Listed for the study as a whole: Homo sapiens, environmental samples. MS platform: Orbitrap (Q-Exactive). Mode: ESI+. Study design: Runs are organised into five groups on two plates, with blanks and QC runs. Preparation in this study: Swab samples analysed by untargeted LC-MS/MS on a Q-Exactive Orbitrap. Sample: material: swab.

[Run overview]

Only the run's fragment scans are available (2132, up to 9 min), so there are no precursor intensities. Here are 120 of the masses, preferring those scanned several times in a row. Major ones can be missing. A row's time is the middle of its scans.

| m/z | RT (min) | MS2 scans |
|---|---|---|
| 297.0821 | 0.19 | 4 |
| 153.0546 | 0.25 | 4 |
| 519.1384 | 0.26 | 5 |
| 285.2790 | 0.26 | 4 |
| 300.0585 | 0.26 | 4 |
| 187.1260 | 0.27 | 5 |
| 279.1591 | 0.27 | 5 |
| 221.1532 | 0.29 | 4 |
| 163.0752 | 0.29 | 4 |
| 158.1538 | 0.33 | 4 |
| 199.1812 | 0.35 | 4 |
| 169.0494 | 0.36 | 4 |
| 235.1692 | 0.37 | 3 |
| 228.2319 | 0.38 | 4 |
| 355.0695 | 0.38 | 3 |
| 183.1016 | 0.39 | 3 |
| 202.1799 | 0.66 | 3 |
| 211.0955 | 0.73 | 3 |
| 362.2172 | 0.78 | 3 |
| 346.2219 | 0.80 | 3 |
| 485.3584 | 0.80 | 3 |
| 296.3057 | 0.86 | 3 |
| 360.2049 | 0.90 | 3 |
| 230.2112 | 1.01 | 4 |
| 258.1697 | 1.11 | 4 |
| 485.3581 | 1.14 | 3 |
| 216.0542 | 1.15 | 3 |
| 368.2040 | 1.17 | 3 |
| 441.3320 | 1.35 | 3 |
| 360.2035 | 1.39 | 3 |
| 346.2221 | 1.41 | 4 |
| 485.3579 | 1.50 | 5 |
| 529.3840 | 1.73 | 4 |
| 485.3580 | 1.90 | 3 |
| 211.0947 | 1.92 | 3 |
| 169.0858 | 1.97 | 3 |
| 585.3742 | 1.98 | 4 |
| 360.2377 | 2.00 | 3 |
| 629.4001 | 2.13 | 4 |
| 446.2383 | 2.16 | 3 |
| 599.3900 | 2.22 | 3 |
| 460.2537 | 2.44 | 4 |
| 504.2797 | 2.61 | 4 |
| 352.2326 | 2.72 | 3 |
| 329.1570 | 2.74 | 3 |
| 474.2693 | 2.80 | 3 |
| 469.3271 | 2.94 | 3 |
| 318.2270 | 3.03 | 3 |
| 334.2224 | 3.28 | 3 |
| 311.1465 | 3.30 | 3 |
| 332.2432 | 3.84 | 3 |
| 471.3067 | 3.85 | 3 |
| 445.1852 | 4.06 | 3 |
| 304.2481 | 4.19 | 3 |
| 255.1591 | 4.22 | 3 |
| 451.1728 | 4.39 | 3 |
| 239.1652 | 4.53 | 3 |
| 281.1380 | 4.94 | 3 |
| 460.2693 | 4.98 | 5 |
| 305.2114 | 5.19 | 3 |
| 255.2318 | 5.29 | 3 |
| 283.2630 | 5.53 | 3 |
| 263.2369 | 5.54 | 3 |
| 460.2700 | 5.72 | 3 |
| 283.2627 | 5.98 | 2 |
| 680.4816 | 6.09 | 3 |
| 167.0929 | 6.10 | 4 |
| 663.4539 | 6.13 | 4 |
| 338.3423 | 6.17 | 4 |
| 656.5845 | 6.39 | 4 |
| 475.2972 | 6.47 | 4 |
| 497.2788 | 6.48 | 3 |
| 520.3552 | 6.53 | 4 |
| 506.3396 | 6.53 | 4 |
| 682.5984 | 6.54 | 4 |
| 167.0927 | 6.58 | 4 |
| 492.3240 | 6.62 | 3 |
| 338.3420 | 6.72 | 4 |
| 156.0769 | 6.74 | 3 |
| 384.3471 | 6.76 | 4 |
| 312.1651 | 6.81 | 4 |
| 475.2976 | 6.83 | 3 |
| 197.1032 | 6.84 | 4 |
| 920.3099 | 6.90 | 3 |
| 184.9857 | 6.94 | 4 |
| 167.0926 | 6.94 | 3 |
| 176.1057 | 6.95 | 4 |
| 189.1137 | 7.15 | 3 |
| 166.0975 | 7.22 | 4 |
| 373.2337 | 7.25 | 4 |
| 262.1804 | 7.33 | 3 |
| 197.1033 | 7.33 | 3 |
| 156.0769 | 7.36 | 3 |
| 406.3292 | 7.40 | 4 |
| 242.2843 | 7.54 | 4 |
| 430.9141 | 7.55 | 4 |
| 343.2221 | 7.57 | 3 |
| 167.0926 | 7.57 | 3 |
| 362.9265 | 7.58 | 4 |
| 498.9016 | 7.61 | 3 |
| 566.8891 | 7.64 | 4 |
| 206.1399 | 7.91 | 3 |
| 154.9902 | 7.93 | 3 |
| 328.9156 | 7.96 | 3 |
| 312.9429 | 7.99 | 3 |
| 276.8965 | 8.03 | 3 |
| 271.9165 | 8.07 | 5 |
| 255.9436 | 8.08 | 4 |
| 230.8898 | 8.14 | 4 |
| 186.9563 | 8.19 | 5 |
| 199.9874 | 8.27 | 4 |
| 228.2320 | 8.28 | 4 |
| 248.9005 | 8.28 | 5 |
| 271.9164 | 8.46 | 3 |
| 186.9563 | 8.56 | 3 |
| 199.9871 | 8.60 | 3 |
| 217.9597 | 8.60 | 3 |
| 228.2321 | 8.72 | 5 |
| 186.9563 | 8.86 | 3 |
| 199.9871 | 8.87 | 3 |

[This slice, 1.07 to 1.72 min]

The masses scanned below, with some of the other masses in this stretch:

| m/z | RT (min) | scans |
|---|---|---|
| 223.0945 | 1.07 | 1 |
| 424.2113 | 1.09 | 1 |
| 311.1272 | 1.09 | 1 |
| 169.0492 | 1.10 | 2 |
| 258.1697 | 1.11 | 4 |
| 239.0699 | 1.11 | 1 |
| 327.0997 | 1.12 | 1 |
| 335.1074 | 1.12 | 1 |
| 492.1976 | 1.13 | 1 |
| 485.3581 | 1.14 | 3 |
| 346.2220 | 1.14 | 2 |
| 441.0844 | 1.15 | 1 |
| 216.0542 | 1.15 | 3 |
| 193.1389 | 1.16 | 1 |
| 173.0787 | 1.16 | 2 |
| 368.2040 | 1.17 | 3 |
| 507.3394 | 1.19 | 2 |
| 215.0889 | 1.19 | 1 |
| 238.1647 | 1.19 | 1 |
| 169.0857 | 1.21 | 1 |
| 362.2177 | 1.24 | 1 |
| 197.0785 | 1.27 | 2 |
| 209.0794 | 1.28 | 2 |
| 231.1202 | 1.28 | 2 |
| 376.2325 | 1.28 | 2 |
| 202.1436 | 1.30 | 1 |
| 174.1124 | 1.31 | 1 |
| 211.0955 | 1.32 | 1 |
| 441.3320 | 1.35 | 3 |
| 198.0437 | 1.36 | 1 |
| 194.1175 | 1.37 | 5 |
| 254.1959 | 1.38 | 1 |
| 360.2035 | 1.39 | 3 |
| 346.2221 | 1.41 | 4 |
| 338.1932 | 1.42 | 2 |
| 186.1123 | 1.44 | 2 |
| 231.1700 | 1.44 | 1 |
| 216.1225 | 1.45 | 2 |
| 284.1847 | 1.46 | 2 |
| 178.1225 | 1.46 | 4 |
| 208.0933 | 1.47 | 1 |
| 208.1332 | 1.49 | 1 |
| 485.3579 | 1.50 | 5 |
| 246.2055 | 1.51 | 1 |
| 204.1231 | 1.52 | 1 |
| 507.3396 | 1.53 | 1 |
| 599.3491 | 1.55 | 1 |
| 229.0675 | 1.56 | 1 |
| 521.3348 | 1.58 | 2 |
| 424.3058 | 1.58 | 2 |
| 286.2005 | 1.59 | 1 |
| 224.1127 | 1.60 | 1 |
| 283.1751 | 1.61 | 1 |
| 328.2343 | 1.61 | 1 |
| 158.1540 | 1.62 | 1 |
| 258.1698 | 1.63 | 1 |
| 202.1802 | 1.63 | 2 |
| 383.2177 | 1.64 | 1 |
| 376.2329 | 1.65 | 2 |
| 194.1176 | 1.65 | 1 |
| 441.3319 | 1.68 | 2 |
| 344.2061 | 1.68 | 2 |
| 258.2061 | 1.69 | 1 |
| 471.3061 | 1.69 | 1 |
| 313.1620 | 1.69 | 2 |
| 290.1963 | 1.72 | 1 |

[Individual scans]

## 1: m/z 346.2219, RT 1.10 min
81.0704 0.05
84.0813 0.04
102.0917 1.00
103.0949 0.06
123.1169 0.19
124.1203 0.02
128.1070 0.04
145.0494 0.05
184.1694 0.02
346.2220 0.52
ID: Ion C17H32NO6+, likely [M+H]+ of C17H31NO6; structure open.
Chance of each structure for C17H31NO6 [M+H]+:
- CC1(C)CC(OC(=O)CCC(=O)OCCO)CC(C)(C)N1CCO (in silico) (16%)
- CC1(C)CC(OCCOC(=O)CCC(=O)O)CC(C)(C)N1CCO (in silico) (5%)
- not listed (79%)
Peak assignments:
- 346.2220 C17H32NO6+ precursor
- 145.0494 C6H9O4+
- 128.1070 C7H14NO+
- 102.0917 C5H12NO+
- 81.0704 C6H9+

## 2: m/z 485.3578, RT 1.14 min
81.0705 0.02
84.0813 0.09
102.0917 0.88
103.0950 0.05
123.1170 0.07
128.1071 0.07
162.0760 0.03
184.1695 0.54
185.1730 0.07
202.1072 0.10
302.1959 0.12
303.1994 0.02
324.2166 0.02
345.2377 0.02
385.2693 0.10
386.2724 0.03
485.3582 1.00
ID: Ion C26H49N2O6+, likely [M+H]+ of C26H48N2O6; structure open. Class: Piperidines.
Chance of each structure for C26H48N2O6 [M+H]+:
- CC1(C)CC(OC(=O)CCC(=O)OC2CC(C)(C)N(CCO)C(C)(C)C2)CC(C)(C)N1CCO (49%)
- CCON1C(C)(C)CC(OC(=O)CCC(=O)OC2CC(C)(C)N(OCC)C(C)(C)C2)CC1(C)C (5%)
- not listed (46%)
Peak assignments:
- 485.3582 C26H49N2O6+ precursor
- 385.2693 C20H37N2O5+
- 302.1959 C15H28NO5+
- 202.1072 C9H16NO4+
- 184.1695 C11H22NO+
- 128.1071 C7H14NO+
- 102.0917 C5H12NO+
- 84.0813 C5H10N+

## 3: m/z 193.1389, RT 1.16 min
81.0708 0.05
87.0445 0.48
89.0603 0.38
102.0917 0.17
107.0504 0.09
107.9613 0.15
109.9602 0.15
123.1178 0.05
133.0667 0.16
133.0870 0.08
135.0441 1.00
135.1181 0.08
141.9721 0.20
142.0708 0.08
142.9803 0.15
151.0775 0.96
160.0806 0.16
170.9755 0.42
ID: Fragments with one fitting formula: 102.0917 C5H12NO+.

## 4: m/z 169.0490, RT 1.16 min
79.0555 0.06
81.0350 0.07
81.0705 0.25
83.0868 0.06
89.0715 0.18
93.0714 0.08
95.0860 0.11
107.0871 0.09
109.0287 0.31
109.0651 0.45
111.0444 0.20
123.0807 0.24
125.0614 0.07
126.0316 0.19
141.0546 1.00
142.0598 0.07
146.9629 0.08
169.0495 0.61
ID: Ion C8H9O4+, likely [M+H]+ of C8H8O4; structure open.
Chance of each structure for C8H8O4 [M+H]+:
- 2,6-Dimethoxyquinone, COC1=CC(=O)C=C(OC)C1=O (18%)
- 2,5-Dimethoxy-1,4-benzoquinone, COC1=CC(=O)C(OC)=CC1=O (14%)
- 4,5-dimethoxycyclohexa-3,5-diene-1,2-dione, COC1=CC(=O)C(=O)C=C1OC (5%)
- 3,5-dimethoxycyclohexa-3,5-diene-1,2-dione, COC1=CC(=O)C(=O)C(OC)=C1 (4%)
- not listed (59%)
Peak assignments:
- 169.0495 C8H9O4+ precursor
- 141.0546 C7H9O3+ loss of CO
- 126.0316 C6H6O3+•
- 111.0444 C6H7O2+ loss of C2H2O2
- 109.0287 C6H5O2+ loss of C2H4O2
- 81.0705 C6H9+ loss of C2O4

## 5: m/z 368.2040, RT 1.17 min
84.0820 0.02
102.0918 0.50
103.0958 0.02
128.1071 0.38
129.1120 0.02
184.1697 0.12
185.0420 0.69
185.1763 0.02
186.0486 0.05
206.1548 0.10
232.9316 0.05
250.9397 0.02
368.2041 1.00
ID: Elutes with scan 1, and together they fit one molecule, C17H31NO6, as [M+H]+ there and [M+Na]+ here. The ion is then C17H31NNaO6+.
Peak assignments:
- 368.2041 C17H31NNaO6+ precursor
- 206.1548 C13H20NO+
- 185.0420 C6H10NaO5+
- 184.1697 C11H22NO+
- 128.1071 C7H14NO+
- 102.0918 C5H12NO+

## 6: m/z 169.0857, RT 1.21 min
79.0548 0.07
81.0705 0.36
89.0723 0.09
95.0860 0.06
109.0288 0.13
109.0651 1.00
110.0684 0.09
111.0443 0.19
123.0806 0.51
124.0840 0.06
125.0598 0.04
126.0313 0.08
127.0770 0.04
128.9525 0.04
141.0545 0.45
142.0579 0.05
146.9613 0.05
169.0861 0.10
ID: Ion formula C9H13O3+; adduct and structure open.
Peak assignments:
- 169.0861 C9H13O3+ precursor
- 141.0545 C7H9O3+ loss of C2H4
- 125.0598 C7H9O2+ loss of C2H4O
- 123.0806 C8H11O+ loss of CH2O2
- 111.0443 C6H7O2+ loss of C3H6O
- 109.0651 C7H9O+ loss of C2H4O2
- 109.0288 C6H5O2+ loss of C3H8O
- 95.0860 C7H11+ loss of C2H2O3
- 81.0705 C6H9+ loss of C3H4O3
- 79.0548 C6H7+ loss of C3H6O3

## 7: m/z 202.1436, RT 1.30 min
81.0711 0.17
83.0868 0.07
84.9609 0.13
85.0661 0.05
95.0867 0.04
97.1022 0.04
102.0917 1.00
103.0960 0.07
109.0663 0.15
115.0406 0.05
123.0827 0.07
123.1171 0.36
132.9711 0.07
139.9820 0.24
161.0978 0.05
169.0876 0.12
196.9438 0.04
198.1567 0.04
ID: Ion formula C10H20NO3+; adduct and structure open.
Peak assignments:
- 102.0917 C5H12NO+

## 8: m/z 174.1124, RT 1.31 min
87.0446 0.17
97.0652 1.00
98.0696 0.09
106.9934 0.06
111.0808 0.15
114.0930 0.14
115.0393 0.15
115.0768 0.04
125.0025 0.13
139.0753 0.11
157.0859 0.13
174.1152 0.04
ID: Ion C8H16NO3+, likely [M+NH4]+ of C8H12O3; structure open.
Peak assignments:
- 157.0859 C8H13O3+ loss of NH3
- 139.0753 C8H11O2+ loss of H2O + NH3
- 115.0393 C5H7O3+ loss of C3H9N
- 111.0808 C7H11O+ loss of CH5NO2
- 97.0652 C6H9O+ loss of C2H7NO2
- 87.0446 C4H7O2+ loss of C4H9NO

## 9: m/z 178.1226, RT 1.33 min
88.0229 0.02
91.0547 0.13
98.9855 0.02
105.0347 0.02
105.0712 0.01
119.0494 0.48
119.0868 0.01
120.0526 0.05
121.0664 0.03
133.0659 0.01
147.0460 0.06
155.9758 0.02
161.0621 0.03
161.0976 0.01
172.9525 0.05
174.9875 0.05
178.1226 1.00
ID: Ion formula C11H16NO+; adduct and structure open.
Peak assignments:
- 178.1226 C11H16NO+ precursor
- 119.0494 C8H7O+ loss of C3H9N
- 91.0547 C7H7+ loss of C4H9NO

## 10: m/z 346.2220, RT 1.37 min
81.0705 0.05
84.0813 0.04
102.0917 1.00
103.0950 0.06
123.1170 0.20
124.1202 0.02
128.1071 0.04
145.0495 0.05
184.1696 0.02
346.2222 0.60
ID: Ion formula C17H32NO6+; adduct and structure open.
Peak assignments:
- 346.2222 C17H32NO6+ precursor
- 145.0495 C6H9O4+
- 102.0917 C5H12NO+
- 81.0705 C6H9+

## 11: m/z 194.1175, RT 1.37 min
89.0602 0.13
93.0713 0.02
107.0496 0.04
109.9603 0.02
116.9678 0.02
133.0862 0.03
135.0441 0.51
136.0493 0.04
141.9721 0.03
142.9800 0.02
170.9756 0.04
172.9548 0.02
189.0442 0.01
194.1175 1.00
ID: Ion formula C11H16NO2+; adduct and structure open.
Peak assignments:
- 194.1175 C11H16NO2+ precursor
- 135.0441 C8H7O2+ loss of C3H9N
- 107.0496 C7H7O+ loss of C4H9NO

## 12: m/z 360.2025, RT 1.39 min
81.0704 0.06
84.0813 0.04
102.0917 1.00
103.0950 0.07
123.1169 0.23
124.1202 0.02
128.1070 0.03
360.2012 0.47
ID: Ion C17H30NO7+, likely [M+H]+ of C17H29NO7; structure open.
Chance of each structure for C17H29NO7 [M+H]+:
- CC1(C)CC(OC(=O)CC(CC(=O)O)C(=O)O)CC(C)(C)N1CCO (in silico) (13%)
- not listed (87%)
Peak assignments:
- 360.2012 C17H30NO7+ precursor
- 102.0917 C5H12NO+
- 84.0813 C5H10N+
- 81.0704 C6H9+

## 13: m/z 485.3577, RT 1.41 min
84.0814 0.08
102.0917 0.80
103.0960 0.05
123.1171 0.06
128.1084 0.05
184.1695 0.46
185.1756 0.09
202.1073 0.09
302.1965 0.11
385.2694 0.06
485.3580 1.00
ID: Ion C26H49N2O6+, likely [M+H]+ of C26H48N2O6; structure open. Class: Piperidines.
Chance of each structure for C26H48N2O6 [M+H]+:
- CC1(C)CC(OC(=O)CCC(=O)OC2CC(C)(C)N(CCO)C(C)(C)C2)CC(C)(C)N1CCO (49%)
- CCON1C(C)(C)CC(OC(=O)CCC(=O)OC2CC(C)(C)N(OCC)C(C)(C)C2)CC1(C)C (5%)
- not listed (46%)
Peak assignments:
- 485.3580 C26H49N2O6+ precursor
- 385.2694 C20H37N2O5+
- 302.1965 C15H28NO5+
- 202.1073 C9H16NO4+
- 184.1695 C11H22NO+
- 102.0917 C5H12NO+
- 84.0814 C5H10N+

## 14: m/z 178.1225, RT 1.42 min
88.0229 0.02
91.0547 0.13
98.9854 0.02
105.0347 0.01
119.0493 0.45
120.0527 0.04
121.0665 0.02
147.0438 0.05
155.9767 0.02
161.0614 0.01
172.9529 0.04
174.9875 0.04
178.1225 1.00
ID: Ion formula C11H16NO+; adduct and structure open.
Peak assignments:
- 178.1225 C11H16NO+ precursor
- 119.0493 C8H7O+ loss of C3H9N
- 91.0547 C7H7+ loss of C4H9NO

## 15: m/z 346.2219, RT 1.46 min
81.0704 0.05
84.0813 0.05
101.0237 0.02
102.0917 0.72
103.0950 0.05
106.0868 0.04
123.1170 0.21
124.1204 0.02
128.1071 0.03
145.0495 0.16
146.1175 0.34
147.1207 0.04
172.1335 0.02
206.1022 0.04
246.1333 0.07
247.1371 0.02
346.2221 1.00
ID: Ion C17H32NO6+, likely [M+H]+ of C17H31NO6; structure open.
Chance of each structure for C17H31NO6 [M+H]+:
- CC1(C)CC(O)CC(C)(C)N1CCOCCOC(=O)CCC(=O)O (in silico) (15%)
- not listed (85%)
Peak assignments:
- 346.2221 C17H32NO6+ precursor
- 246.1333 C11H20NO5+
- 206.1022 C8H16NO5+
- 146.1175 C7H16NO2+
- 145.0495 C6H9O4+
- 106.0868 C4H12NO2+
- 102.0917 C5H12NO+
- 84.0813 C5H10N+
- 81.0704 C6H9+

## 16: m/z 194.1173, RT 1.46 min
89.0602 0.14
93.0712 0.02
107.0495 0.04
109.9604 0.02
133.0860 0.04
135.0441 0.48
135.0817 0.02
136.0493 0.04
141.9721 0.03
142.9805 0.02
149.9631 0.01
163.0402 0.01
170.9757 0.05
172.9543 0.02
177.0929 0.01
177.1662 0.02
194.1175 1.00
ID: Ion formula C11H16NO2+; adduct and structure open.
Peak assignments:
- 194.1175 C11H16NO2+ precursor
- 135.0817 C9H11O+ loss of C2H5NO
- 135.0441 C8H7O2+ loss of C3H9N
- 107.0495 C7H7O+ loss of C4H9NO

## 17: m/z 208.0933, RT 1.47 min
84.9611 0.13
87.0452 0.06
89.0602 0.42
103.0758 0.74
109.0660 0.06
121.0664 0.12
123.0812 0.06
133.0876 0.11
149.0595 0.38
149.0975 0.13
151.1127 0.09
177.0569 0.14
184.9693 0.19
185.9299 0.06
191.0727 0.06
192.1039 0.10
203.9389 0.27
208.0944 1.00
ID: Fragments with one fitting formula: 123.0812 C8H11O+, 103.0758 C5H11O2+, 89.0602 C4H9O2+. Commonly read as 89.0602 (polyethylene glycol unit), though other structures fit.

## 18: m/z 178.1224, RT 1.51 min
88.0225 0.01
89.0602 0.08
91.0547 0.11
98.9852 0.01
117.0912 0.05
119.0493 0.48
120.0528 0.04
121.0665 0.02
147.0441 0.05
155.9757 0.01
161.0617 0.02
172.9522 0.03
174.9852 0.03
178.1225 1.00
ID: Ion formula C11H16NO+; adduct and structure open.
Peak assignments:
- 178.1225 C11H16NO+ precursor
- 119.0493 C8H7O+ loss of C3H9N
- 91.0547 C7H7+ loss of C4H9NO

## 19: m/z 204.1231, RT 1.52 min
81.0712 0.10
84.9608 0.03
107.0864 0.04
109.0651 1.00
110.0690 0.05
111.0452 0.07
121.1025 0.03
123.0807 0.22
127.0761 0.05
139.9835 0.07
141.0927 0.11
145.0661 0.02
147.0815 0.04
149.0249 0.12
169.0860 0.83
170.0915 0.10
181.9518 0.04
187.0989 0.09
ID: Ion formula C9H18NO4+; adduct and structure open. Another ion of the same compound would help confirm this.
Peak assignments:
- 169.0860 C9H13O3+ loss of H2O + NH3
- 127.0761 C7H11O2+ loss of C2H7NO2
- 123.0807 C8H11O+
- 111.0452 C6H7O2+
- 109.0651 C7H9O+

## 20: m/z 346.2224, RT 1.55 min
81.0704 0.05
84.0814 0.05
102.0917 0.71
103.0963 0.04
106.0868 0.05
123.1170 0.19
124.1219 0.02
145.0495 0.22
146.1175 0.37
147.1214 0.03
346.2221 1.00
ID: Ion C17H32NO6+, likely [M+H]+ of C17H31NO6; structure open.
Chance of each structure for C17H31NO6 [M+H]+:
- CC1(C)CC(OC(=O)CCC(=O)OCCO)CC(C)(C)N1CCO (in silico) (16%)
- CC1(C)CC(OCCOC(=O)CCC(=O)O)CC(C)(C)N1CCO (in silico) (5%)
- not listed (79%)
Peak assignments:
- 346.2221 C17H32NO6+ precursor
- 146.1175 C7H16NO2+
- 145.0495 C6H9O4+
- 106.0868 C4H12NO2+
- 102.0917 C5H12NO+
- 84.0814 C5H10N+
- 81.0704 C6H9+

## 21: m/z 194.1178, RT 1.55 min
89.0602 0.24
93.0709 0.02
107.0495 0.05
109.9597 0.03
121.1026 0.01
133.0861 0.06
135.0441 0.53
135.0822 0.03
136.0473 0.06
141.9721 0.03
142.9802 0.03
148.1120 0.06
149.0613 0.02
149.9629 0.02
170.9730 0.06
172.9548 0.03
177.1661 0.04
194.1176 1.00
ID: Ion formula C11H16NO2+; adduct and structure open.
Chance of each structure for C11H16NO2 [M]+:
- (4-carboxyphenyl)methyl-trimethylazanium, C[N+](C)(C)Cc1ccc(C(=O)O)cc1 (15%)
- C[N+](C)(C)CC(=O)c1ccc(O)cc1 (in silico) (7%)
- not listed (78%)
Peak assignments:
- 194.1176 C11H16NO2+ precursor
- 148.1120 C10H14N+ loss of CH2O2
- 135.0441 C8H7O2+ loss of C3H9N
- 107.0495 C7H7O+ loss of C4H9NO

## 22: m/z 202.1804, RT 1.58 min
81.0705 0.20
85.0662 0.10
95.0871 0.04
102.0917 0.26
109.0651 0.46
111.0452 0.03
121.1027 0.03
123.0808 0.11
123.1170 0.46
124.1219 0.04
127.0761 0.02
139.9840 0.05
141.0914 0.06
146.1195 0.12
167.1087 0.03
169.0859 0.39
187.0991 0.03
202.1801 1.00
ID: Ion formula C11H24NO2+; adduct and structure open.
Peak assignments:
- 202.1801 C11H24NO2+ precursor
- 109.0651 C7H9O+
- 81.0705 C6H9+

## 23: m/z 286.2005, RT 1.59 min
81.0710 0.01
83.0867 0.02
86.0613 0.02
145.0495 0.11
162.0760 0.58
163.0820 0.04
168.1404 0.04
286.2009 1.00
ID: Ion formula C15H28NO4+; adduct and structure open.
Peak assignments:
- 286.2009 C15H28NO4+ precursor
- 162.0760 C6H12NO4+
- 145.0495 C6H9O4+

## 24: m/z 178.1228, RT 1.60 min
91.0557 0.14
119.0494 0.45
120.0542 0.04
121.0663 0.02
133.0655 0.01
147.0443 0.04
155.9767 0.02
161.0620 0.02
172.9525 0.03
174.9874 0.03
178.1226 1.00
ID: Ion formula C11H16NO+; adduct and structure open.
Peak assignments:
- 178.1226 C11H16NO+ precursor
- 119.0494 C8H7O+ loss of C3H9N

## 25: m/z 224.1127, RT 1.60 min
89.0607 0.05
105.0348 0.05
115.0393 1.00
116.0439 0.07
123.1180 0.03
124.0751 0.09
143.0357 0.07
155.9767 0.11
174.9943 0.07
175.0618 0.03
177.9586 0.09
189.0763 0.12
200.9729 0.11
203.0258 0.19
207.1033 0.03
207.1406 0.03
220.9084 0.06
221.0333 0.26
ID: Ion formula probably C8H18NO6+.
Peak assignments:
- 189.0763 C8H13O5+ loss of H2O + NH3
- 124.0751 C7H10NO+
- 115.0393 C5H7O3+
- 89.0607 C4H9O2+

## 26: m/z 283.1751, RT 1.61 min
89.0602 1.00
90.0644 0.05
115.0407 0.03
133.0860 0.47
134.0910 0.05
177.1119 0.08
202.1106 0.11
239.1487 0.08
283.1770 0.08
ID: Hexaethylene glycol, C12H26O7, [M+H]+, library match (level 2). SMILES C(COCCO)OCCOCCOCCOCCO. Belongs to Organic oxygen compounds > Organooxygen compounds.
Peak assignments:
- 283.1770 C12H27O7+ precursor
- 239.1487 C10H23O6+ loss of C2H4O
- 177.1119 C8H17O4+
- 133.0860 C6H13O3+
- 89.0602 C4H9O2+

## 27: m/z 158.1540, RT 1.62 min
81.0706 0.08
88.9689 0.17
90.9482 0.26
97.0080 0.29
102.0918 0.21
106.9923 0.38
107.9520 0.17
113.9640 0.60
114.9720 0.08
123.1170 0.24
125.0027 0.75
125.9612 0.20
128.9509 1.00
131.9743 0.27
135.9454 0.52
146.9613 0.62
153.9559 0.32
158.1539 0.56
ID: Ion formula probably C9H20NO+. Some main peaks are unassigned, so the spectrum may be mixed.

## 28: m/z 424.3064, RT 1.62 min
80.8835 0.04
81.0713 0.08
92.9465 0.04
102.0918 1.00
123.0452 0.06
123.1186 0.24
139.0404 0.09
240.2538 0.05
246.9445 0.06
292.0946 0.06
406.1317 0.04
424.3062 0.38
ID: Ion formula C24H42NO5+; adduct and structure open. Another ion of the same compound would help confirm this.
Peak assignments:
- 424.3062 C24H42NO5+ precursor
- 123.0452 C7H7O2+
- 102.0918 C5H12NO+

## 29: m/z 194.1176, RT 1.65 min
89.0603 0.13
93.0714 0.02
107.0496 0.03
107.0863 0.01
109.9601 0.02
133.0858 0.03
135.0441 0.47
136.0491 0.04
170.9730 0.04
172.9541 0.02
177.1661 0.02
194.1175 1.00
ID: Ion formula C11H16NO2+; adduct and structure open.
Peak assignments:
- 194.1175 C11H16NO2+ precursor
- 135.0441 C8H7O2+ loss of C3H9N
- 107.0496 C7H7O+ loss of C4H9NO

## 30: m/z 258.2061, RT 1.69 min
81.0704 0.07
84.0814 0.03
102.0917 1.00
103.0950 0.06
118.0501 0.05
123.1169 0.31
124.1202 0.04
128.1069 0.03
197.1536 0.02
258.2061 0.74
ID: Ion C14H28NO3+, likely [M+H]+ of C14H27NO3; structure open.
Chance of each structure for C14H27NO3 [M+H]+:
- CCC(=O)OC1CC(C)(C)N(CCO)C(C)(C)C1 (in silico) (6%)
- CCOC(=O)C1CC(C)(C)N(CCO)C(C)(C)C1 (6%)
- not listed (88%)
Peak assignments:
- 258.2061 C14H28NO3+ precursor
- 118.0501 C4H8NO3+
- 102.0917 C5H12NO+
- 81.0704 C6H9+

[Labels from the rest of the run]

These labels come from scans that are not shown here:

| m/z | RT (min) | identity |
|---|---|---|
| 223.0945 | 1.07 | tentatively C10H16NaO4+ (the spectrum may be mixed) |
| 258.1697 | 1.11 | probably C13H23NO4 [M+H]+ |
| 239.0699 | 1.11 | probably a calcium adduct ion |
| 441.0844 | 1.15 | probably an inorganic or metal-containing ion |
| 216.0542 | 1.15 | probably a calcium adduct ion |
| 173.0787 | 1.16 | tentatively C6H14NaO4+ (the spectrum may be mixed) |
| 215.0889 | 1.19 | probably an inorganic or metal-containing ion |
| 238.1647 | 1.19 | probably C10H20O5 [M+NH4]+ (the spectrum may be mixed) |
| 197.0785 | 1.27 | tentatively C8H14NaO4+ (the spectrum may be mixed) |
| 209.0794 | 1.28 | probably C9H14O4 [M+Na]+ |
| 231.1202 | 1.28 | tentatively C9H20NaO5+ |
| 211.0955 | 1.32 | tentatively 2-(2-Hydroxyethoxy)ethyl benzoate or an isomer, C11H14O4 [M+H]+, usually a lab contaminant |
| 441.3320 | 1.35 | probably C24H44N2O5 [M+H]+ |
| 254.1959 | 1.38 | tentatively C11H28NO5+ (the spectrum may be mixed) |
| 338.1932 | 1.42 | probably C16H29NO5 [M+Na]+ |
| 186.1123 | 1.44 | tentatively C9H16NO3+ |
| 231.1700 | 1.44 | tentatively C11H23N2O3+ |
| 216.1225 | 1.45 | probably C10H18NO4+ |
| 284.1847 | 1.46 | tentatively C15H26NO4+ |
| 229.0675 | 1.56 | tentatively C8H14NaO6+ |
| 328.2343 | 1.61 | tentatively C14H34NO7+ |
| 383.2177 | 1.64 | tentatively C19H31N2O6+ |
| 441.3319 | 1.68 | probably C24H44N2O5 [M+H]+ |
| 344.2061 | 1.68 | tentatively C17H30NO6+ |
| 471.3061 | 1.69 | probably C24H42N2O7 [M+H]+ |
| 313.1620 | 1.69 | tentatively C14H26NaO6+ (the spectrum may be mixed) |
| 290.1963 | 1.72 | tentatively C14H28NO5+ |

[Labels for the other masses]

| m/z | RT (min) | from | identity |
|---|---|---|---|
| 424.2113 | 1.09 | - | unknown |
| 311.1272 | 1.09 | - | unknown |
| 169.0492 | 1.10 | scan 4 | probably C8H8O4 [M+H]+ |
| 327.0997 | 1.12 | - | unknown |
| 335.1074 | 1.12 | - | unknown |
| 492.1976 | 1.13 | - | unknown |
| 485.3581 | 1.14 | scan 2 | probably C26H48N2O6 [M+H]+ |
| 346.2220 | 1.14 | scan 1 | probably C17H31NO6 [M+H]+ |
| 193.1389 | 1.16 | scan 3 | unknown |
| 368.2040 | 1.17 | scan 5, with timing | probably [M+Na]+ of the molecule that gives 346.2220 (C17H31NO6) |
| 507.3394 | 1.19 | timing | probably [M+Na]+ of the molecule that gives 485.3581 (C26H48N2O6) |
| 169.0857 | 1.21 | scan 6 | C9H13O3+ |
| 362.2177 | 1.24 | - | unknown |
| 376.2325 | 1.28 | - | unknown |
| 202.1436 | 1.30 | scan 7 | C10H20NO3+ |
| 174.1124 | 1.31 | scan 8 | probably C8H12O3 [M+NH4]+ |
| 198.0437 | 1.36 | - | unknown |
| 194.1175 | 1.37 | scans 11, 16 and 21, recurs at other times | C11H16NO2+ (perhaps background, or a peak's tail) |
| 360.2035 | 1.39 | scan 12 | probably C17H29NO7 [M+H]+ |
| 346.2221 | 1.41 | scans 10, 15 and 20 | probably C17H31NO6 [M+H]+ |
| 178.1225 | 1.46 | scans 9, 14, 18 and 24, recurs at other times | C11H16NO+ (perhaps background, or a peak's tail) |
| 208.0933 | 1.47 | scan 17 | unknown |
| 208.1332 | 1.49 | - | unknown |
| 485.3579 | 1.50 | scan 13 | probably C26H48N2O6 [M+H]+ |
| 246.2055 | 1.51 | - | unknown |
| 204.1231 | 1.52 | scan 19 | probably C9H18NO4+ |
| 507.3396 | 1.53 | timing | probably [M+Na]+ of the molecule that gives 485.3579 (C26H48N2O6) |
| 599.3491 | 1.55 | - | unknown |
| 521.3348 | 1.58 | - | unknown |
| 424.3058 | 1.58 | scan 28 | probably C24H42NO5+ |
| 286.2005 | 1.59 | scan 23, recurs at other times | C15H28NO4+ (perhaps background, or a peak's tail) |
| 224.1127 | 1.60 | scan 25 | tentatively C8H18NO6+ |
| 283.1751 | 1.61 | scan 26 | putatively Hexaethylene glycol, C12H26O7 [M+H]+, usually a lab contaminant |
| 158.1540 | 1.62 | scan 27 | tentatively C9H20NO+ (the spectrum may be mixed) |
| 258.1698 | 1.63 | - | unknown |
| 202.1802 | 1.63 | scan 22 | C11H24NO2+ |
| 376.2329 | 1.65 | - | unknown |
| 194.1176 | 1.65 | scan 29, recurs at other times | C11H16NO2+ (perhaps background, or a peak's tail) |
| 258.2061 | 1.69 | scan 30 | probably C14H27NO3 [M+H]+ |

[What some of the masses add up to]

- At 1.14 min, 2 masses probably come from one molecule, C26H48N2O6: 485.3581 [M+H]+ and 507.3394 [M+Na]+.
- At 1.14 min, 2 masses probably come from one molecule, C17H31NO6: 346.2220 [M+H]+ and 368.2040 [M+Na]+.
- At 1.50 min, 2 masses probably come from one molecule, C26H48N2O6: 485.3579 [M+H]+ and 507.3396 [M+Na]+.